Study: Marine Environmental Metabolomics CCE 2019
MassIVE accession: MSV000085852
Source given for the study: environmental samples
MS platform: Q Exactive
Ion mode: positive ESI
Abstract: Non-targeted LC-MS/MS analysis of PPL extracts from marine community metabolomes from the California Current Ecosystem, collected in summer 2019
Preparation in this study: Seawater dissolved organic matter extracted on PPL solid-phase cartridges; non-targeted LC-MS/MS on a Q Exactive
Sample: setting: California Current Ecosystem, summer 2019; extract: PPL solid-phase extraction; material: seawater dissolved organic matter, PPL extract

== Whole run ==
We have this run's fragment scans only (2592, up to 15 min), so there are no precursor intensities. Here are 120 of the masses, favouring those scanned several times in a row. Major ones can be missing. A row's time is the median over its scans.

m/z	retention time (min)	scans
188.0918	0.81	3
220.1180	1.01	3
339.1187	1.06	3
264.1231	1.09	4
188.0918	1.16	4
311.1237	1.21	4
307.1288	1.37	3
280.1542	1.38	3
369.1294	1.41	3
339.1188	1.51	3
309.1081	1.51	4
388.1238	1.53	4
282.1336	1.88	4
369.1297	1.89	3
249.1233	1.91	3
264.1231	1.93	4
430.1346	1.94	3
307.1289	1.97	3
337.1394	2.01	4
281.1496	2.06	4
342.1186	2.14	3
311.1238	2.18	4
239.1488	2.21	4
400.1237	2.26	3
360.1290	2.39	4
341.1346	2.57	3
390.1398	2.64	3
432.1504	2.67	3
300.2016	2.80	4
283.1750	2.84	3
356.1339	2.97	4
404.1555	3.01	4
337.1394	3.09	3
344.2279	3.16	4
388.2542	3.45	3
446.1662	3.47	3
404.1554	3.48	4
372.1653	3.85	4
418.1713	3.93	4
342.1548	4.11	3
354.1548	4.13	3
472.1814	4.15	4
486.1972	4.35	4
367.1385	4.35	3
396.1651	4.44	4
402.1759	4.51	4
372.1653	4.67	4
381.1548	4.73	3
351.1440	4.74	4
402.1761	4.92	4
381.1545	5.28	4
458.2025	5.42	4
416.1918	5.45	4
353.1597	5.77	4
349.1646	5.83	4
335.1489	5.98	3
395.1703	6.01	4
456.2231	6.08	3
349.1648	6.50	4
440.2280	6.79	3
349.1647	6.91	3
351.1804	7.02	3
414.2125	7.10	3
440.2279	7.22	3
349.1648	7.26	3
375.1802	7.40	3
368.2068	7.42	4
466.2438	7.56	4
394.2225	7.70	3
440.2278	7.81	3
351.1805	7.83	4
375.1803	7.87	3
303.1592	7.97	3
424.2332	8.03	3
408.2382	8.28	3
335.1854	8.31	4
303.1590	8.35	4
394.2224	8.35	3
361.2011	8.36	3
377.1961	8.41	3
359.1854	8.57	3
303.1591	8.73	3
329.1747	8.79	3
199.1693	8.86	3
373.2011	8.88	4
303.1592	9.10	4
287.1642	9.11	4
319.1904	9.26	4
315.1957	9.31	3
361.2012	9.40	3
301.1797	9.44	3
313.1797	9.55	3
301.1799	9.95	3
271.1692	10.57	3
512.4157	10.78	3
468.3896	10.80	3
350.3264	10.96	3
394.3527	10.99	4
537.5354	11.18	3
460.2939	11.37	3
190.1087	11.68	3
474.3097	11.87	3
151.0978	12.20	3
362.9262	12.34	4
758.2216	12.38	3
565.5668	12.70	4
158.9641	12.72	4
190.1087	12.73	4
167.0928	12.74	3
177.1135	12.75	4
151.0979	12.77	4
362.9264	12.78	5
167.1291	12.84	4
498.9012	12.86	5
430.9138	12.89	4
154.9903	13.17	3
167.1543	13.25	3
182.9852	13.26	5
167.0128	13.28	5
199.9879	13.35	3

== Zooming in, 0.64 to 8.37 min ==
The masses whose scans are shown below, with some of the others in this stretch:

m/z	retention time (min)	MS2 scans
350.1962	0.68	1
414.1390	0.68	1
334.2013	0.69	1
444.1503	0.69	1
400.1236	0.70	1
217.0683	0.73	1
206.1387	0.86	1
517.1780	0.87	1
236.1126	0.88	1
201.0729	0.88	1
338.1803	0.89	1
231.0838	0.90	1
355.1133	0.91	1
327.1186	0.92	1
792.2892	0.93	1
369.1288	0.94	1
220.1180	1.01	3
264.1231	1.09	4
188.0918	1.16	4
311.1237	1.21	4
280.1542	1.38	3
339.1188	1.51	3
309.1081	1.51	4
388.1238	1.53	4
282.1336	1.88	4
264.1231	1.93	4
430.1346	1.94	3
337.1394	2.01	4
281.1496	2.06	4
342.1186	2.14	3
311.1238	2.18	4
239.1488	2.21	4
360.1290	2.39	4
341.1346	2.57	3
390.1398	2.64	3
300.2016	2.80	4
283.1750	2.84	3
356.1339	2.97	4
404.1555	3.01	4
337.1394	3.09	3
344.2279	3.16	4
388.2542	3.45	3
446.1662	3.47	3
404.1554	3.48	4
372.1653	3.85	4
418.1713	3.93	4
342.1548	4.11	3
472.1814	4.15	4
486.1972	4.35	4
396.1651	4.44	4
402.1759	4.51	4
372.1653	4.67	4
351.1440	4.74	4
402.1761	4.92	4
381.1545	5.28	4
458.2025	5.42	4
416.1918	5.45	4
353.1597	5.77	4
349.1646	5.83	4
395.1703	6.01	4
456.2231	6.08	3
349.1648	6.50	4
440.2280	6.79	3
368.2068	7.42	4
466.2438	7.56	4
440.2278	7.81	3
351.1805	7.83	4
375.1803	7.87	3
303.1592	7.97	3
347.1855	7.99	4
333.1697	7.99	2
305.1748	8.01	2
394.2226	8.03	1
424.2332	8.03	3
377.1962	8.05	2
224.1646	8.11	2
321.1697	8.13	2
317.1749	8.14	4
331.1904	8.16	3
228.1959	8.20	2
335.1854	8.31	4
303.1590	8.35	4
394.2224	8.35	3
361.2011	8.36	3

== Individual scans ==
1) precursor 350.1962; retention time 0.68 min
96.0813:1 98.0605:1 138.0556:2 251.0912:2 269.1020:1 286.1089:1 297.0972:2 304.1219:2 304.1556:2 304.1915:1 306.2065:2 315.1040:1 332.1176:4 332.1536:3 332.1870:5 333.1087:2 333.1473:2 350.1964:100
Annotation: Tentative composition C19H28NO5+.

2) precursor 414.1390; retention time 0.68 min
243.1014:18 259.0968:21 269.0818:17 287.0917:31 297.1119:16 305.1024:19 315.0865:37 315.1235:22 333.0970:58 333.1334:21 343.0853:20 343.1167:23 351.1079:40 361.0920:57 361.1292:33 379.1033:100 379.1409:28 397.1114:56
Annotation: C18H24NO10+; most likely C18H20O10 as [M+NH4]+. No structure assigned.
Peaks:
- 379.1033 C18H19O9+ loss of H2O + NH3
- 361.0920 C18H17O8+ loss of 2 H2O + NH3
- 351.1079 C17H19O8+ loss of CH5NO2
- 333.0970 C17H17O7+
- 315.0865 C17H15O6+
- 305.1024 C16H17O6+
- 287.0917 C16H15O5+
- 269.0818 C16H13O4+
- 259.0968 C15H15O4+

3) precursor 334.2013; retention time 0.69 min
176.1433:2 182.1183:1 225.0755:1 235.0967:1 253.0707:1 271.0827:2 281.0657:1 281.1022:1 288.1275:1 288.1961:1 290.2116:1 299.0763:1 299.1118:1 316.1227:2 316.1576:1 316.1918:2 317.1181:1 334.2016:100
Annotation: C19H28NO4+; most likely C19H27NO4 as [M+H]+. No structure assigned.
Possible structures for C19H27NO4 [M+H]+ (probability):
- 6% Drotebanol, COc1ccc2c(c1OC)C13CCN(C)C(C2)C1(O)CCC(O)C3
- 4% COc1cc2c(cc1OC)C1CC(=O)C(CC(C)(C)O)CN1CC2
- 90% something else
Peaks:
- 334.2016 C19H28NO4+ precursor
- 316.1918 C19H26NO3+ loss of H2O
- 290.2116 C18H28NO2+ loss of CO2
- 288.1961 C18H26NO2+ loss of CH2O2
- 235.0967 C13H15O4+ loss of C6H13N
- 182.1183 C10H16NO2+
- 176.1433 C12H18N+

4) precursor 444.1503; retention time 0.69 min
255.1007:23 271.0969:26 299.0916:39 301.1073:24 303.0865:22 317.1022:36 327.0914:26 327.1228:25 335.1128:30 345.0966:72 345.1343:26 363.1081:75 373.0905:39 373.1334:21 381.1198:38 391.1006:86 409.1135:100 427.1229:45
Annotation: C19H26NO11+; most likely C19H22O11 as [M+NH4]+. No structure assigned.

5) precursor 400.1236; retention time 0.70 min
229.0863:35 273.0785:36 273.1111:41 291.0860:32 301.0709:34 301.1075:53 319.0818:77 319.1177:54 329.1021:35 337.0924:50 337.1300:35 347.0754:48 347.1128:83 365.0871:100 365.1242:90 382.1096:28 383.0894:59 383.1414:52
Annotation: Tentative composition C17H22NO10+.

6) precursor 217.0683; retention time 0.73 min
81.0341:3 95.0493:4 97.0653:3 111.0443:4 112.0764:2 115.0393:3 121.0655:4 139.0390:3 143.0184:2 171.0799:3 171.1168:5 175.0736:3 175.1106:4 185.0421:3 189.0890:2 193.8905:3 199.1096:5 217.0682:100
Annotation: Tentative composition C7H14NaO6+. This scan alone may not settle the call.

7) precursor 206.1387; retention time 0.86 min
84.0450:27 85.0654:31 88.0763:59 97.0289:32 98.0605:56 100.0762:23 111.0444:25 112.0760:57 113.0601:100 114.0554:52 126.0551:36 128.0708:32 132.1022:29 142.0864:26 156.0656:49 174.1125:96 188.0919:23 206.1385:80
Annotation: Tentatively 4-(dimethylamino)-2-methoxy-6-methyloxane-3,5-diol, COC1OC(C)C(O)C(N(C)C)C1O or a related isomer (C9H19NO4, [M+H]+).
Possible structures for C9H19NO4 [M+H]+ (probability):
- 18% 4-(dimethylamino)-2-methoxy-6-methyloxane-3,5-diol, COC1OC(C)C(O)C(N(C)C)C1O
- 82% something else
Peaks:
- 206.1385 C9H20NO4+ precursor
- 174.1125 C8H16NO3+ loss of CH4O
- 142.0864 C7H12NO2+
- 132.1022 C6H14NO2+ loss of C3H6O2
- 128.0708 C6H10NO2+
- 126.0551 C6H8NO2+
- 113.0601 C6H9O2+
- 112.0760 C6H10NO+
- 111.0444 C6H7O2+
- 100.0762 C5H10NO+
- 98.0605 C5H8NO+
- 97.0289 C5H5O2+
- 88.0763 C4H10NO+
- 85.0654 C5H9O+
- 84.0450 C4H6NO+

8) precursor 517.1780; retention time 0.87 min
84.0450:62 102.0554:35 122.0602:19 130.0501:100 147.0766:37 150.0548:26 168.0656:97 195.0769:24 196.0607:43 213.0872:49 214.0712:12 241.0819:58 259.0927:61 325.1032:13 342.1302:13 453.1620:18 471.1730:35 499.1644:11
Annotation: Tentative composition C20H29N4O12+.
Peaks:
- 471.1730 C19H27N4O10+ loss of CH2O2
- 453.1620 C19H25N4O9+ loss of CH2O2 + H2O
- 342.1302 C14H20N3O7+
- 325.1032 C14H17N2O7+
- 259.0927 C10H15N2O6+
- 241.0819 C10H13N2O5+
- 214.0712 C9H12NO5+
- 213.0872 C9H13N2O4+
- 196.0607 C9H10NO4+
- 195.0769 C9H11N2O3+
- 168.0656 C8H10NO3+
- 150.0548 C8H8NO2+
- 147.0766 C5H11N2O3+
- 130.0501 C5H8NO3+
- 122.0602 C7H8NO+
- 102.0554 C4H8NO2+
- 84.0450 C4H6NO+

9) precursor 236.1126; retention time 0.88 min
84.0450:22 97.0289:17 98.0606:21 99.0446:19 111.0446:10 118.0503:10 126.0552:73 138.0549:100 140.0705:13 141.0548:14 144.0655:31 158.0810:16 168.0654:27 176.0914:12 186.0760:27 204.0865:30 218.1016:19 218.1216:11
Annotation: [M+H]+ of C9H17NO6; probably Methyl 2-acetamido-2-deoxy-glucopyranoside, COC1OC(CO)C(O)C(O)C1NC(C)=O or a near isomer.
Peaks:
- 204.0865 C8H14NO5+ loss of CH4O
- 186.0760 C8H12NO4+
- 176.0914 C7H14NO4+ loss of C2H4O2
- 168.0654 C8H10NO3+
- 158.0810 C7H12NO3+ loss of C2H6O3
- 144.0655 C6H10NO3+ loss of C3H8O3
- 141.0548 C7H9O3+
- 140.0705 C7H10NO2+
- 138.0549 C7H8NO2+
- 126.0552 C6H8NO2+
- 118.0503 C4H8NO3+
- 111.0446 C6H7O2+
- 99.0446 C5H7O2+
- 98.0606 C5H8NO+
- 97.0289 C5H5O2+
- 84.0450 C4H6NO+

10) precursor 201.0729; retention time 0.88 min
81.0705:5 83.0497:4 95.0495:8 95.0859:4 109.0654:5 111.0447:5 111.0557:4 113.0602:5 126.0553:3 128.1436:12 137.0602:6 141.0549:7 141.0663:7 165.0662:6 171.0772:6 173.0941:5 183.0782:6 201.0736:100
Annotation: Tentative composition C7H14NaO5+. This scan alone may not settle the call.

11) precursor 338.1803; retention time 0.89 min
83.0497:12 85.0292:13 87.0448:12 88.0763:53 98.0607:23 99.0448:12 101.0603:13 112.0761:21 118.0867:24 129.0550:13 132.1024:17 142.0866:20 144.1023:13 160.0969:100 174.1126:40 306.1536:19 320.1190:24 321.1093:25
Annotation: C14H28NO8+; most likely C14H27NO8 as [M+H]+. No structure assigned.
Peaks:
- 174.1126 C8H16NO3+
- 160.0969 C7H14NO3+
- 144.1023 C7H14NO2+
- 142.0866 C7H12NO2+
- 132.1024 C6H14NO2+
- 129.0550 C6H9O3+
- 118.0867 C5H12NO2+
- 112.0761 C6H10NO+
- 101.0603 C5H9O2+
- 99.0448 C5H7O2+
- 98.0607 C5H8NO+
- 88.0763 C4H10NO+
- 87.0448 C4H7O2+
- 85.0292 C4H5O2+
- 83.0497 C5H7O+

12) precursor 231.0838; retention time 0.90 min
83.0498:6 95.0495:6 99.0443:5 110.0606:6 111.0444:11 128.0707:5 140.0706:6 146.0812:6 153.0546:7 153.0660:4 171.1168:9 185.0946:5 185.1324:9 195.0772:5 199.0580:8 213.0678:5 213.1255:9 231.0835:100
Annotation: Mass differences fit CH4O to 199.0580. By mass alone: 153.0660 C7H9N2O2+, 128.0707 C6H10NO2+, 95.0495 C6H7O+. No confident formula. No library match.

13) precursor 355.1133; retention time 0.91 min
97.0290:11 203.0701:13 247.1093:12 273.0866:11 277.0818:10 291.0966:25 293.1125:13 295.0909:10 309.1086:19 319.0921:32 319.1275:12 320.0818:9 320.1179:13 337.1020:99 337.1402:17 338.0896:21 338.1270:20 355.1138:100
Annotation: C15H19N2O8+; most likely C15H18N2O8 as [M+H]+. No structure assigned.

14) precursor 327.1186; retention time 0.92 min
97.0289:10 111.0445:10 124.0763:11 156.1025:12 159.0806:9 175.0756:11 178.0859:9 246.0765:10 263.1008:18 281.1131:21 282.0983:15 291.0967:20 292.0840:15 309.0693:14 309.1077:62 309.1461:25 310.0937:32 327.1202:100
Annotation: The ion is C14H19N2O7+. Class: Carboxylic acids and derivatives.
Peaks:
- 327.1202 C14H19N2O7+ precursor
- 310.0937 C14H16NO7+ loss of NH3
- 282.0983 C13H16NO6+ loss of CH3NO
- 246.0765 C13H12NO4+
- 175.0756 C11H11O2+
- 159.0806 C11H11O+
- 156.1025 C8H14NO2+
- 124.0763 C7H10NO+
- 111.0445 C6H7O2+
- 97.0289 C5H5O2+

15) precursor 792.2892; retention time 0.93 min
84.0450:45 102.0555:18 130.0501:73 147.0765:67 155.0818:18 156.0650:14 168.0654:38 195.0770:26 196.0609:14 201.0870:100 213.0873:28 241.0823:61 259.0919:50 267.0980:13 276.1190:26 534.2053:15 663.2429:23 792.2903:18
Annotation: By mass alone: 155.0818 C7H11N2O2+, 147.0765 C5H11N2O3+, 130.0501 C5H8NO3+, 102.0555 C4H8NO2+, 84.0450 C4H6NO+. No confident formula. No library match.

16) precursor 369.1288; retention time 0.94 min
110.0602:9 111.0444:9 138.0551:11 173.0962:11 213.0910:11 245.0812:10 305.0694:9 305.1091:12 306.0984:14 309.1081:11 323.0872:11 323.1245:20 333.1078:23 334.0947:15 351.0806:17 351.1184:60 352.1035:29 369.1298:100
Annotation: Tentative composition C16H21N2O8+. This scan alone may not settle the call.
Peaks:
- 369.1298 C16H21N2O8+ precursor
- 352.1035 C16H18NO8+ loss of NH3
- 323.1245 C15H19N2O6+ loss of CH2O2
- 306.0984 C15H16NO6+ loss of CH5NO2
- 245.0812 C14H13O4+
- 213.0910 C14H13O2+
- 138.0551 C7H8NO2+
- 111.0444 C6H7O2+
- 110.0602 C6H8NO+

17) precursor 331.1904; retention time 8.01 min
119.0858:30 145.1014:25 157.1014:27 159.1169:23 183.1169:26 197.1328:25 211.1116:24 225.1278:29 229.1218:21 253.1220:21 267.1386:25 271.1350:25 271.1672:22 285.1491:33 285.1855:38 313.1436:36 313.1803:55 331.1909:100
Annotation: The ion is C20H27O4+.
Peaks:
- 331.1909 C20H27O4+ precursor
- 313.1803 C20H25O3+ loss of H2O
- 285.1855 C19H25O2+ loss of CH2O2
- 285.1491 C18H21O3+ loss of C2H6O
- 267.1386 C18H19O2+
- 225.1278 C16H17O+
- 211.1116 C15H15O+
- 197.1328 C15H17+
- 183.1169 C14H15+
- 159.1169 C12H15+
- 119.0858 C9H11+

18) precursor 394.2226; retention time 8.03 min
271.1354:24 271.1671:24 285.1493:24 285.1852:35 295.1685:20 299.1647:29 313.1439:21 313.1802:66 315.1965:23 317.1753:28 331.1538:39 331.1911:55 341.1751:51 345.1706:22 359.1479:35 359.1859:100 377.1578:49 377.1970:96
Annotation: C21H32NO6+; most likely C21H28O6 as [M+NH4]+. No structure assigned.
Peaks:
- 377.1970 C21H29O6+ loss of NH3
- 359.1859 C21H27O5+ loss of H2O + NH3
- 345.1706 C20H25O5+
- 341.1751 C21H25O4+ loss of 2 H2O + NH3
- 331.1911 C20H27O4+ loss of CH5NO2
- 317.1753 C19H25O4+ loss of C2H7NO2
- 315.1965 C20H27O3+ loss of CH5NO3
- 313.1802 C20H25O3+
- 313.1439 C19H21O4+
- 299.1647 C19H23O3+
- 285.1852 C19H25O2+
- 285.1493 C18H21O3+

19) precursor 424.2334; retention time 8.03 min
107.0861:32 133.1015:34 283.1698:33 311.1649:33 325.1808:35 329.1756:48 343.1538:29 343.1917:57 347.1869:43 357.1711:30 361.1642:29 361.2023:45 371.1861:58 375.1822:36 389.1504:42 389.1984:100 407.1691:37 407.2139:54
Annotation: C22H34NO7+; most likely C22H30O7 as [M+NH4]+. No structure assigned.
Peaks:
- 389.1984 C22H29O6+ loss of H2O + NH3
- 375.1822 C21H27O6+
- 371.1861 C22H27O5+ loss of 2 H2O + NH3
- 361.2023 C21H29O5+ loss of CH5NO2
- 357.1711 C21H25O5+
- 347.1869 C20H27O5+ loss of C2H7NO2
- 343.1917 C21H27O4+
- 329.1756 C20H25O4+
- 325.1808 C21H25O3+
- 311.1649 C20H23O3+
- 283.1698 C19H23O2+
- 133.1015 C10H13+
- 107.0861 C8H11+

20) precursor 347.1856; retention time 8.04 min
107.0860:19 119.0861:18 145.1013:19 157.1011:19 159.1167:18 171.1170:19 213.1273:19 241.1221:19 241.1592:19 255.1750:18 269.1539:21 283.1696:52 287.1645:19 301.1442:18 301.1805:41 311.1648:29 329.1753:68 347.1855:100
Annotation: The ion is C20H27O5+.
Peaks:
- 347.1855 C20H27O5+ precursor
- 329.1753 C20H25O4+ loss of H2O
- 311.1648 C20H23O3+ loss of 2 H2O
- 301.1805 C19H25O3+ loss of CH2O2
- 301.1442 C18H21O4+ loss of C2H6O
- 287.1645 C18H23O3+ loss of C2H4O2
- 283.1696 C19H23O2+ loss of CH2O2 + H2O
- 269.1539 C18H21O2+ loss of C2H6O3
- 255.1750 C18H23O+ loss of C2H4O4
- 241.1592 C17H21O+
- 213.1273 C15H17O+
- 171.1170 C13H15+
- 159.1167 C12H15+
- 119.0861 C9H11+
- 107.0860 C8H11+

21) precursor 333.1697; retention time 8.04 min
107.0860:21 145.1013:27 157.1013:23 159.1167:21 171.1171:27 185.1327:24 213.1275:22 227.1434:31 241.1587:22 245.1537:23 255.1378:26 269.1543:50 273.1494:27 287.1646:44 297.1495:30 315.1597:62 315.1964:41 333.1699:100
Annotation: The ion is C19H25O5+.
Peaks:
- 333.1699 C19H25O5+ precursor
- 315.1597 C19H23O4+ loss of H2O
- 297.1495 C19H21O3+ loss of 2 H2O
- 287.1646 C18H23O3+ loss of CH2O2
- 273.1494 C17H21O3+ loss of C2H4O2
- 269.1543 C18H21O2+ loss of CH2O2 + H2O
- 245.1537 C16H21O2+ loss of C3H4O3
- 241.1587 C17H21O+ loss of C2H4O4
- 227.1434 C16H19O+
- 213.1275 C15H17O+
- 185.1327 C14H17+
- 171.1171 C13H15+
- 159.1167 C12H15+
- 107.0860 C8H11+

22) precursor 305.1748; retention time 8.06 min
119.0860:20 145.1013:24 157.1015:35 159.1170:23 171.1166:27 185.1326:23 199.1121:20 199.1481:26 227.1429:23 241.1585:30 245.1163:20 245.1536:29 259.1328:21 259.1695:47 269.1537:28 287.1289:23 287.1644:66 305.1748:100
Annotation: The ion is C18H25O4+.
Peaks:
- 305.1748 C18H25O4+ precursor
- 287.1644 C18H23O3+ loss of H2O
- 269.1537 C18H21O2+ loss of 2 H2O
- 259.1695 C17H23O2+ loss of CH2O2
- 245.1536 C16H21O2+ loss of C2H4O2
- 227.1429 C16H19O+ loss of C2H6O3
- 199.1481 C15H19+
- 199.1121 C14H15O+
- 185.1326 C14H17+
- 171.1166 C13H15+
- 159.1170 C12H15+
- 119.0860 C9H11+

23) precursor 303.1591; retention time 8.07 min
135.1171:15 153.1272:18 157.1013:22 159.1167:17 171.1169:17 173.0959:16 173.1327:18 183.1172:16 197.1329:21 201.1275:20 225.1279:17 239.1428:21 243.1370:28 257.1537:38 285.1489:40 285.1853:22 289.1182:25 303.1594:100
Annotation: The ion is C18H23O4+.
Peaks:
- 303.1594 C18H23O4+ precursor
- 285.1489 C18H21O3+ loss of H2O
- 257.1537 C17H21O2+ loss of CH2O2
- 225.1279 C16H17O+ loss of C2H6O3
- 201.1275 C14H17O+
- 197.1329 C15H17+
- 183.1172 C14H15+
- 173.1327 C13H17+
- 171.1169 C13H15+
- 159.1167 C12H15+
- 153.1272 C10H17O+
- 135.1171 C10H15+

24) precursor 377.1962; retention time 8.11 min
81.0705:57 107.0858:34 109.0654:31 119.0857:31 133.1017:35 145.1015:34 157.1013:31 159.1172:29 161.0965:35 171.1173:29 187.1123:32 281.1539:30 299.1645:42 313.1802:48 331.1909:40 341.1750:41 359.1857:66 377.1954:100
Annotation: Appears at about the same time as scan 18, and together they fit one molecule, C21H28O6, as [M+NH4]+ there and [M+H]+ here. So this ion is probably C21H29O6+.
Peaks:
- 377.1954 C21H29O6+ precursor
- 359.1857 C21H27O5+ loss of H2O
- 341.1750 C21H25O4+ loss of 2 H2O
- 331.1909 C20H27O4+ loss of CH2O2
- 313.1802 C20H25O3+ loss of CH2O2 + H2O
- 299.1645 C19H23O3+ loss of C2H6O3
- 281.1539 C19H21O2+
- 187.1123 C13H15O+
- 171.1173 C13H15+
- 161.0965 C11H13O+
- 159.1172 C12H15+
- 133.1017 C10H13+
- 119.0857 C9H11+
- 109.0654 C7H9O+
- 107.0858 C8H11+
- 81.0705 C6H9+

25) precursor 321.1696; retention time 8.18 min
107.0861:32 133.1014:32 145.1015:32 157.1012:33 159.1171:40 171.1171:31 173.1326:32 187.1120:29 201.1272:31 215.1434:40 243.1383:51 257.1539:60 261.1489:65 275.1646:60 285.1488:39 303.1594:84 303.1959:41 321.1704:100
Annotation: C18H25O5+; most likely C18H24O5 as [M+H]+. No structure assigned.
Peaks:
- 321.1704 C18H25O5+ precursor
- 303.1594 C18H23O4+ loss of H2O
- 285.1488 C18H21O3+ loss of 2 H2O
- 275.1646 C17H23O3+ loss of CH2O2
- 261.1489 C16H21O3+ loss of C2H4O2
- 257.1539 C17H21O2+ loss of CH2O2 + H2O
- 243.1383 C16H19O2+ loss of C2H6O3
- 215.1434 C15H19O+
- 201.1272 C14H17O+
- 187.1120 C13H15O+
- 173.1326 C13H17+
- 171.1171 C13H15+
- 159.1171 C12H15+
- 133.1014 C10H13+
- 107.0861 C8H11+

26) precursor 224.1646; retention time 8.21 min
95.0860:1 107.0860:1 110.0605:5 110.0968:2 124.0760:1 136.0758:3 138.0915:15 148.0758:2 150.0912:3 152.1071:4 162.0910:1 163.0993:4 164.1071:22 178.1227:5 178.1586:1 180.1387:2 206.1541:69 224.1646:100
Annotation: C13H22NO2+; most likely C13H21NO2 as [M+H]+. No structure assigned.
Peaks:
- 224.1646 C13H22NO2+ precursor
- 206.1541 C13H20NO+ loss of H2O
- 178.1227 C11H16NO+ loss of C2H6O
- 164.1071 C10H14NO+ loss of C3H8O
- 152.1071 C9H14NO+ loss of C4H8O
- 150.0912 C9H12NO+ loss of C4H10O
- 138.0915 C8H12NO+ loss of C5H10O
- 110.0605 C6H8NO+

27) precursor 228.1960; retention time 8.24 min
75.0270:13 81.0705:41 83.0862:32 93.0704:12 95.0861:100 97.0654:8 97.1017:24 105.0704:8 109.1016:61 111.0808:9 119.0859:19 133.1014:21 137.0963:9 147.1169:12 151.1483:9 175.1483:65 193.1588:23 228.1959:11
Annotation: The ion is C13H26NO2+. Class: Fatty Acyls.
Peaks:
- 228.1959 C13H26NO2+ precursor
- 193.1588 C13H21O+ loss of H2O + NH3
- 175.1483 C13H19+ loss of 2 H2O + NH3
- 151.1483 C11H19+ loss of C2H7NO2
- 147.1169 C11H15+
- 133.1014 C10H13+
- 119.0859 C9H11+
- 111.0808 C7H11O+
- 109.1016 C8H13+
- 105.0704 C8H9+
- 97.1017 C7H13+
- 97.0654 C6H9O+
- 95.0861 C7H11+
- 93.0704 C7H9+
- 83.0862 C6H11+
- 81.0705 C6H9+

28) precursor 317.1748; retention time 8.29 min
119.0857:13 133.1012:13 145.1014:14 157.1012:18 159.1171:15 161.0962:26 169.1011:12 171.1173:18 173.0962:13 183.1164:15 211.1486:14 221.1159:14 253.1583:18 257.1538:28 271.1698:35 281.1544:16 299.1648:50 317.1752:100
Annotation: The ion is C19H25O4+.
Peaks:
- 317.1752 C19H25O4+ precursor
- 299.1648 C19H23O3+ loss of H2O
- 281.1544 C19H21O2+ loss of 2 H2O
- 271.1698 C18H23O2+ loss of CH2O2
- 257.1538 C17H21O2+ loss of C2H4O2
- 211.1486 C16H19+
- 171.1173 C13H15+
- 169.1011 C13H13+
- 161.0962 C11H13O+
- 159.1171 C12H15+
- 133.1012 C10H13+
- 119.0857 C9H11+

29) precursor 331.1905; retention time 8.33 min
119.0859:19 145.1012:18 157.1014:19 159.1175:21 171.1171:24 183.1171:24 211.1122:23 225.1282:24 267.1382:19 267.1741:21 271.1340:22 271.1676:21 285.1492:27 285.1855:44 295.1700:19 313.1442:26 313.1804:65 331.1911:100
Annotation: The ion is C20H27O4+.
Peaks:
- 331.1911 C20H27O4+ precursor
- 313.1804 C20H25O3+ loss of H2O
- 295.1700 C20H23O2+ loss of 2 H2O
- 285.1855 C19H25O2+ loss of CH2O2
- 285.1492 C18H21O3+ loss of C2H6O
- 271.1340 C17H19O3+ loss of C3H8O
- 267.1382 C18H19O2+
- 225.1282 C16H17O+
- 211.1122 C15H15O+
- 183.1171 C14H15+
- 171.1171 C13H15+
- 159.1175 C12H15+
- 119.0859 C9H11+

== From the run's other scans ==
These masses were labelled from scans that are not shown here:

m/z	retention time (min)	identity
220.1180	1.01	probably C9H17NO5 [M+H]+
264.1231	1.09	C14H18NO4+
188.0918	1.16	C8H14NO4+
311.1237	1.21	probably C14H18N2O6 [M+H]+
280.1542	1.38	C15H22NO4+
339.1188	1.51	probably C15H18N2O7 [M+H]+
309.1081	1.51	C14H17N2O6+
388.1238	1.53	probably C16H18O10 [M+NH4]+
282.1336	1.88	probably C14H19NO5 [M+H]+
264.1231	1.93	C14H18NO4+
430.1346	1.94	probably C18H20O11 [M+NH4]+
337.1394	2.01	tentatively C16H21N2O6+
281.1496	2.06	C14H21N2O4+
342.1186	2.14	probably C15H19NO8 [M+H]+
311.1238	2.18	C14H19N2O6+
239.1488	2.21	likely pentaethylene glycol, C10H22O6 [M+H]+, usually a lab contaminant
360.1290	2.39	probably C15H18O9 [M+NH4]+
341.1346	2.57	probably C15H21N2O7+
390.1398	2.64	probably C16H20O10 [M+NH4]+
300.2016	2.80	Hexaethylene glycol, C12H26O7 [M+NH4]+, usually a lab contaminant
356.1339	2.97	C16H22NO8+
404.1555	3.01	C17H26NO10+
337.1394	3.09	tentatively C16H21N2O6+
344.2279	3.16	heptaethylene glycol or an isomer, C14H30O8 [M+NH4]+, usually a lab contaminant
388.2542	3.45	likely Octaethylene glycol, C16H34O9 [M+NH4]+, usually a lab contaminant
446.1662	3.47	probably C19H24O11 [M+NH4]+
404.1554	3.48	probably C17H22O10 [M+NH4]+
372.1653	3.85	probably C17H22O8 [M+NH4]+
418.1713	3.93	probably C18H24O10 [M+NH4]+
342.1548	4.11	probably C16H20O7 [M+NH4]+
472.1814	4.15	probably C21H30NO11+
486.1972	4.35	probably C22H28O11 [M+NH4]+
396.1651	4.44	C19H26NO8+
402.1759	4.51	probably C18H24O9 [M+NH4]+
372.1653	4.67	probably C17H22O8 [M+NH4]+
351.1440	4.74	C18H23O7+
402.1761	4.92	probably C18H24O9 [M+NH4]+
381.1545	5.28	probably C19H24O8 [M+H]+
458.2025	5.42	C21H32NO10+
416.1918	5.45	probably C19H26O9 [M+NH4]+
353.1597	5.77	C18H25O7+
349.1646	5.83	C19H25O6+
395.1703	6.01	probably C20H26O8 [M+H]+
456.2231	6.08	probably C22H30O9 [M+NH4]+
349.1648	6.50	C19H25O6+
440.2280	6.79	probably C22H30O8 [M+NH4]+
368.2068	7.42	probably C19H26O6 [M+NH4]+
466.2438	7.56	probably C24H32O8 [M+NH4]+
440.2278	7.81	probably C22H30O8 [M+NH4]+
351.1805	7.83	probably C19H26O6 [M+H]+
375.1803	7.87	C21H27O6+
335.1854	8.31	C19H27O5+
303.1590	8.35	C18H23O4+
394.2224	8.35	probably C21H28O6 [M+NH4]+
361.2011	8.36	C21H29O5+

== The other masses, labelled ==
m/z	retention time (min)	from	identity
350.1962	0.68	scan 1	tentatively C19H28NO5+
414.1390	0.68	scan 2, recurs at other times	probably C18H20O10 [M+NH4]+ (perhaps background, or a peak's tail)
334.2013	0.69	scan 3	probably C19H27NO4 [M+H]+
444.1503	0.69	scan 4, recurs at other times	probably C19H22O11 [M+NH4]+ (perhaps background, or a peak's tail)
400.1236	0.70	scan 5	tentatively C17H22NO10+
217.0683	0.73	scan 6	tentatively C7H14NaO6+
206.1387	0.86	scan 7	tentatively 4-(dimethylamino)-2-methoxy-6-methyloxane-3,5-diol or an isomer, C9H19NO4 [M+H]+
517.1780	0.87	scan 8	tentatively C20H29N4O12+
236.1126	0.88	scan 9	likely Methyl 2-acetamido-2-deoxy-glucopyranoside or an isomer, C9H17NO6 [M+H]+
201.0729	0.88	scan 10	tentatively C7H14NaO5+
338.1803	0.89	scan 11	probably C14H27NO8 [M+H]+
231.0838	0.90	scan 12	unlabelled
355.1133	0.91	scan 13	probably C15H18N2O8 [M+H]+
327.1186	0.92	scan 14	C14H19N2O7+
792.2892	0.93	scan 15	unlabelled
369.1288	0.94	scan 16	tentatively C16H21N2O8+
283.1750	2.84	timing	probably [M+H]+ of the molecule that gives 300.2016 (Hexaethylene glycol), usually a lab contaminant
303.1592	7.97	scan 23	C18H23O4+
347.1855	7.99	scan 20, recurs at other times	C20H27O5+ (perhaps background, or a peak's tail)
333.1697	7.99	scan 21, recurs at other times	C19H25O5+ (perhaps background, or a peak's tail)
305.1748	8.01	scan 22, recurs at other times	C18H25O4+ (perhaps background, or a peak's tail)
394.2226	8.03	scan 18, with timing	probably [M+NH4]+ of the molecule that gives 377.1962 (C21H28O6)
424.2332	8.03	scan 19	probably C22H30O7 [M+NH4]+
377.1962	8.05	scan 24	probably C21H28O6 [M+H]+
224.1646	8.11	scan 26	probably C13H21NO2 [M+H]+
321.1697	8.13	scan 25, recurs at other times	probably C18H24O5 [M+H]+ (perhaps background, or a peak's tail)
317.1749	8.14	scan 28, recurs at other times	C19H25O4+ (perhaps background, or a peak's tail)
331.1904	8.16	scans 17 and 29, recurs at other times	C20H27O4+ (perhaps background, or a peak's tail)
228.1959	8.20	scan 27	C13H26NO2+

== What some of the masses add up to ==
- At 2.80 min, 2 masses probably come from one molecule, Hexaethylene glycol (C12H26O7), usually a lab contaminant: 300.2016 [M+NH4]+ and 283.1750 [M+H]+.
- At 8.05 min, 2 masses probably come from one molecule, C21H28O6: 377.1962 [M+H]+ and 394.2226 [M+NH4]+.